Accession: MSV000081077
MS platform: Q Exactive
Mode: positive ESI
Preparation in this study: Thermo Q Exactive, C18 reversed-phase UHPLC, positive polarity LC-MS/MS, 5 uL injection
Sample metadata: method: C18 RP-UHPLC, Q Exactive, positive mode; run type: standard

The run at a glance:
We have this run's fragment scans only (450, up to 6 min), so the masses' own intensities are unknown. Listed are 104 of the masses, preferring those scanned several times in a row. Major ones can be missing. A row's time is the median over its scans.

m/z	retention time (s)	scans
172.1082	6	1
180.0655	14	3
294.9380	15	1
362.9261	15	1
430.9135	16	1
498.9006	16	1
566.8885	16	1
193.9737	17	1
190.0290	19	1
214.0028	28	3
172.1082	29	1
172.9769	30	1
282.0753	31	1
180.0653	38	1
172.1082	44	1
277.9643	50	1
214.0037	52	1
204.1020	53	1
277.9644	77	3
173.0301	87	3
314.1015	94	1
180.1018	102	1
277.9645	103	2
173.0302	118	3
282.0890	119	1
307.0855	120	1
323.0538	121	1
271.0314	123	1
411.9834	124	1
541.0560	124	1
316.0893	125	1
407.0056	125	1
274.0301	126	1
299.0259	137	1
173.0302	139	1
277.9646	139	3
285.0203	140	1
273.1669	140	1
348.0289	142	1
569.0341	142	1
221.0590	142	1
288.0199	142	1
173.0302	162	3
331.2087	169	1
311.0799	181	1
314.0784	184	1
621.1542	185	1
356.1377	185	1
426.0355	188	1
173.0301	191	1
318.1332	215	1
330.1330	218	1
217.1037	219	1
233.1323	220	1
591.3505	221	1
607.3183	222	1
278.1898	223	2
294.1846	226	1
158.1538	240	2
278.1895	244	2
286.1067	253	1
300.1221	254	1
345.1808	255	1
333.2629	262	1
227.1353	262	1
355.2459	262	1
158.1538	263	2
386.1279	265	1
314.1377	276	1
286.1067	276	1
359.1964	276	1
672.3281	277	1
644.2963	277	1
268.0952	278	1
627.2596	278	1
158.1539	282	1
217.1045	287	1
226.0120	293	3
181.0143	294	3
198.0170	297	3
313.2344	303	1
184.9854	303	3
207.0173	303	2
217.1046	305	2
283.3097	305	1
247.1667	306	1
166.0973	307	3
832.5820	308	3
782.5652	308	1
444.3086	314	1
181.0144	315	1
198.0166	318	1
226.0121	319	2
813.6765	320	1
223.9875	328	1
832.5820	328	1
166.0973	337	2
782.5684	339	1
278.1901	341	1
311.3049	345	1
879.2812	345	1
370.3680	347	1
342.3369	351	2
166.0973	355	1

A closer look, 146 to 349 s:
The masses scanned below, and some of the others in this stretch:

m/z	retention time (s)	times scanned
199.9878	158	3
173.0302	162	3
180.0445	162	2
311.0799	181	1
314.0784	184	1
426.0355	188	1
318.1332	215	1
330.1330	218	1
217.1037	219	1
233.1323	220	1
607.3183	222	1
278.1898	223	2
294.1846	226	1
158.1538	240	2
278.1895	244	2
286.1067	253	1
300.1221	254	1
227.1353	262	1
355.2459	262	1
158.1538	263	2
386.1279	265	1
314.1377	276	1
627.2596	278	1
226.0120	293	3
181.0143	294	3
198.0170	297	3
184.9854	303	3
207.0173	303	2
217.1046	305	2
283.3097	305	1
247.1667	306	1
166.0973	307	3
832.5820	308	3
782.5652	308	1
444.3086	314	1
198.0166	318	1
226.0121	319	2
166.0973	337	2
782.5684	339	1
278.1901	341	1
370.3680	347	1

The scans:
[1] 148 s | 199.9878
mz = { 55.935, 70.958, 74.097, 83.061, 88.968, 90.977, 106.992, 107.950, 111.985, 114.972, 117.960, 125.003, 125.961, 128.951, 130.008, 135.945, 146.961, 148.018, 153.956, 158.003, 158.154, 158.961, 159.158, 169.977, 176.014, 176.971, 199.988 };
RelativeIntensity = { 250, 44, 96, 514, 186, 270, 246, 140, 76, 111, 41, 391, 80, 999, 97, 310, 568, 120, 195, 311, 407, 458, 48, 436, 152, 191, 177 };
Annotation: Likely inorganic or metal-containing ion. Confidence 0.65.

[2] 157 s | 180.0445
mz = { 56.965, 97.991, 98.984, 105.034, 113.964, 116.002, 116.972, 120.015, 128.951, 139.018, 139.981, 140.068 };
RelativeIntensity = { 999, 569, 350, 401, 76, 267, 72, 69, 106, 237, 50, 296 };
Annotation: Probably not a sample metabolite as such: calcium adduct ion, CaC6H10N3O+. This scan alone may not settle the call. Confidence 0.72.

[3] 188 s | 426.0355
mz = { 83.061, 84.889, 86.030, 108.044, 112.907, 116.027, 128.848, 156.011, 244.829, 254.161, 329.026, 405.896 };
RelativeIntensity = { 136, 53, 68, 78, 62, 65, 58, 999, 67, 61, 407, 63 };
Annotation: Ion C15H16N5O4S3+, likely [M+H]+ of C15H15N5O4S3; structure open. Confidence 0.94. Likely class: Benzene and substituted derivatives.
Ranked candidates for C15H15N5O4S3 [M+H]+:
- Cc1nnc(NS(=O)(=O)c2ccc(NS(=O)(=O)c3ccc(N)cc3)cc2)s1 (in silico), p=0.22
- other, p=0.78
Annotated peaks:
- m/z 83.061 C4H7N2+
- m/z 108.044 C6H6NO+
- m/z 116.027 C3H6N3S+
- m/z 156.011 C6H6NO2S+
- m/z 329.026 C10H11N5O4S2+•

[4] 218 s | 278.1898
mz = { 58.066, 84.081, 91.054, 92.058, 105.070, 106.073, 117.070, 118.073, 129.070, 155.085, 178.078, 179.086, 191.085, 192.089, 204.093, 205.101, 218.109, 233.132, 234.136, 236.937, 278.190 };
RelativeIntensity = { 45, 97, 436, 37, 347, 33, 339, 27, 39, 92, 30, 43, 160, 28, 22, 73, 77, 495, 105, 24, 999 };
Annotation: [M+H]+, C20H23N, c12ccccc1CCc1ccccc1C2=CCCN(C)C, Amitriptyline [level 2].
Annotated peaks:
- m/z 58.066 C3H8N+ dimethyliminium
- m/z 84.081 C5H10N+
- m/z 91.054 C7H7+ benzyl/tropylium
- m/z 105.070 C8H9+
- m/z 117.070 C9H9+
- m/z 129.070 C10H9+
- m/z 155.085 C12H11+
- m/z 179.086 C14H11+ (loss of C6H13N)
- m/z 191.085 C15H11+ (loss of C5H13N)
- m/z 205.101 C16H13+ (loss of C4H11N)
- m/z 218.109 C17H14+•
- m/z 233.132 C18H17+ (loss of C2H7N)
- m/z 278.190 C20H24N+ precursor

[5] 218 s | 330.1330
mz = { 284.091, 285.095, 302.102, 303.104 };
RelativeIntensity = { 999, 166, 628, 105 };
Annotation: Ion C18H20NO5+, likely [M+H]+ of C18H19NO5; structure open. Confidence 0.98.
Annotated peaks:
- m/z 284.091 C16H14NO4+ (loss of C2H6O)
- m/z 302.102 C16H16NO5+ (loss of C2H4)

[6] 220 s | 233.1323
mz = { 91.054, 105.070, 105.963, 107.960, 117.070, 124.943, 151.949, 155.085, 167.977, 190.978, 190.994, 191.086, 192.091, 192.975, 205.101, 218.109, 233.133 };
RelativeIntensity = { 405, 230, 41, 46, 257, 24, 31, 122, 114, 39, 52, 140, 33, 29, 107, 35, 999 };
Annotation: Ion formula C18H17+; adduct and structure open. Confidence 1.00.
Annotated peaks:
- m/z 91.054 C7H7+
- m/z 105.070 C8H9+
- m/z 117.070 C9H9+
- m/z 155.085 C12H11+ (loss of C6H6)
- m/z 191.086 C15H11+ (loss of C3H6)
- m/z 205.101 C16H13+ (loss of C2H4)
- m/z 233.133 C18H17+ precursor

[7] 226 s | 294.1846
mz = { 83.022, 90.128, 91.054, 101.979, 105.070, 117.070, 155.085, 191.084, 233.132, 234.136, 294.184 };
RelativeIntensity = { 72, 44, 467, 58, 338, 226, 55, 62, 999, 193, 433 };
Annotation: Ion formula C20H24NO+; adduct and structure open. Confidence 1.00. Likely class: Dibenzocycloheptenes.
Annotated peaks:
- m/z 91.054 C7H7+
- m/z 105.070 C8H9+
- m/z 117.070 C9H9+
- m/z 155.085 C12H11+
- m/z 233.132 C18H17+ (loss of C2H7NO)
- m/z 294.184 C20H24NO+ precursor

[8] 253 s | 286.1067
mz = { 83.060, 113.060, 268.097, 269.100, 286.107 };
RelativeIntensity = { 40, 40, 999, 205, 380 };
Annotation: Ion C16H16NO4+, likely [M+H]+ of C16H15NO4; structure open. Confidence 0.95.
Ranked candidates for C16H15NO4 [M+H]+:
- Coumarin 343, O=C(O)c1cc2cc3c4c(c2oc1=O)CCCN4CCC3, p=0.50
- other, p=0.50
Annotated peaks:
- m/z 113.060 C6H9O2+
- m/z 268.097 C16H14NO3+ (loss of H2O)
- m/z 286.107 C16H16NO4+ precursor

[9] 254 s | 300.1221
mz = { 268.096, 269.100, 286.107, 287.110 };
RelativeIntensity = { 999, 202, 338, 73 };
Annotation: Ion C17H18NO4+, likely [M+H]+ of C17H17NO4; structure open. Confidence 0.98. Likely class: Coumarins and derivatives.
Ranked candidates for C17H17NO4 [M+H]+:
- COC(=O)c1cc2cc3c4c(c2oc1=O)CCCN4CCC3 (in silico), p=0.20
- other, p=0.80
Annotated peaks:
- m/z 268.096 C16H14NO3+ (loss of CH4O)
- m/z 286.107 C16H16NO4+ (loss of CH2)

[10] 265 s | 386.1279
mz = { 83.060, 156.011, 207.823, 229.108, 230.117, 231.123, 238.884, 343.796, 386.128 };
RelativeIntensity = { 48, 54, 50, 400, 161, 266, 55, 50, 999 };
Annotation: Ion C18H20N5O3S+, likely [M+H]+ of C18H19N5O3S; structure open. Confidence 0.96. Likely class: Benzene and substituted derivatives.
Ranked candidates for C18H19N5O3S [M+H]+:
- Nc1ccc(S(=O)(=O)Nc2nc3ccccc3nc2N2CCOCC2)cc1, p=0.11
- other, p=0.89
Annotated peaks:
- m/z 83.060 C4H7N2+
- m/z 156.011 C6H6NO2S+
- m/z 229.108 C12H13N4O+
- m/z 231.123 C12H15N4O+
- m/z 386.128 C18H20N5O3S+ precursor

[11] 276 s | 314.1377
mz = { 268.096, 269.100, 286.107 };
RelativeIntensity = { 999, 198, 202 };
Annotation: Best structure, with high confidence: Coumarin 314, CCOC(=O)c1cc2cc3c4c(c2oc1=O)CCCN4CCC3 (C18H19NO4, [M+H]+). Confidence 0.94. Likely class: Coumarins and derivatives.
Ranked candidates for C18H19NO4 [M+H]+:
- Coumarin 314, CCOC(=O)c1cc2cc3c4c(c2oc1=O)CCCN4CCC3, p=0.94
- other, p=0.06
Annotated peaks:
- m/z 268.096 C16H14NO3+ (loss of C2H6O)
- m/z 286.107 C16H16NO4+ (loss of C2H4)

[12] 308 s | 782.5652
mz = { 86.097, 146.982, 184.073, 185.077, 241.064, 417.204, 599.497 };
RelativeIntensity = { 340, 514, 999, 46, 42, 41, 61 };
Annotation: Ion formula C42H82NNaO8P+; adduct and structure open. Confidence 0.95. Likely class: Glycerophospholipids.
Annotated peaks:
- m/z 86.097 C5H12N+
- m/z 146.982 C2H5NaO4P+

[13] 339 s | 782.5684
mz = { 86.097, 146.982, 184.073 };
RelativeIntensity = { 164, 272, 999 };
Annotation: Ion formula C42H82NNaO8P+; adduct and structure open. Confidence 0.95. Likely class: Glycerophospholipids.
Annotated peaks:
- m/z 86.097 C5H12N+
- m/z 146.982 C2H5NaO4P+

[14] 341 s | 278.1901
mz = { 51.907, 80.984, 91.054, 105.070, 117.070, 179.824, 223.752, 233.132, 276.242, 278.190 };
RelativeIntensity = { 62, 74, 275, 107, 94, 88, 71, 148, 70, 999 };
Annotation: Ion formula C20H24N+; adduct and structure open. Confidence 1.00.
Annotated peaks:
- m/z 91.054 C7H7+
- m/z 105.070 C8H9+
- m/z 117.070 C9H9+
- m/z 233.132 C18H17+ (loss of C2H7N)
- m/z 278.190 C20H24N+ precursor

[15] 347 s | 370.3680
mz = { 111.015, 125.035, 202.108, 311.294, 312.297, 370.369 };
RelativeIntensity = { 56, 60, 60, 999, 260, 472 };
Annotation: Ion formula C23H48NO2+; adduct and structure open. Confidence 0.99.
Annotated peaks:
- m/z 311.294 C20H39O2+ (loss of C3H9N)
- m/z 370.369 C23H48NO2+ precursor

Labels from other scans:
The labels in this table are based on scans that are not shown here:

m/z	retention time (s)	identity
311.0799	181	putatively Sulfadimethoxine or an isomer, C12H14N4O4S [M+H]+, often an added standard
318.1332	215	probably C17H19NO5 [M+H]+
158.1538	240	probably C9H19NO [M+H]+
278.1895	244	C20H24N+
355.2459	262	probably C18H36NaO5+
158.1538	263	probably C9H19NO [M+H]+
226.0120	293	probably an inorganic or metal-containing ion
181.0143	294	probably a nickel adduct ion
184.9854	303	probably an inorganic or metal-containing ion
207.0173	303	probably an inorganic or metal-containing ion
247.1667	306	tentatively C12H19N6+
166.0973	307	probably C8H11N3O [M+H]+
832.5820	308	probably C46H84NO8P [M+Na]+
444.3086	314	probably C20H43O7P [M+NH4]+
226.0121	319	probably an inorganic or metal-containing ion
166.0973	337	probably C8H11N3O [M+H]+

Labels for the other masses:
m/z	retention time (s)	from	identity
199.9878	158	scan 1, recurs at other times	probably an inorganic or metal-containing ion (perhaps background, or a peak's tail)
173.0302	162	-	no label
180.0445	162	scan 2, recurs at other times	probably a calcium adduct ion (perhaps background, or a peak's tail)
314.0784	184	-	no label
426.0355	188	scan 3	probably C15H15N5O4S3 [M+H]+
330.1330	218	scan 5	probably C18H19NO5 [M+H]+
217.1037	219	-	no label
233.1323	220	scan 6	C18H17+
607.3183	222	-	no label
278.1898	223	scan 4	putatively Amitriptyline, C20H23N [M+H]+
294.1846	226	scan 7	C20H24NO+
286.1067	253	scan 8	probably C16H15NO4 [M+H]+
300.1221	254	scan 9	probably C17H17NO4 [M+H]+
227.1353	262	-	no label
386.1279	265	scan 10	probably C18H19N5O3S [M+H]+
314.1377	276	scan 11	Coumarin 314, C18H19NO4 [M+H]+, usually a lab contaminant
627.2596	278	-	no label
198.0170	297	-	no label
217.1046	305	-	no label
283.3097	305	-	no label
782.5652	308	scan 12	C42H82NNaO8P+
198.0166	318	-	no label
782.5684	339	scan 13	C42H82NNaO8P+
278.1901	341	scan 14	C20H24N+
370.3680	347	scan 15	C23H48NO2+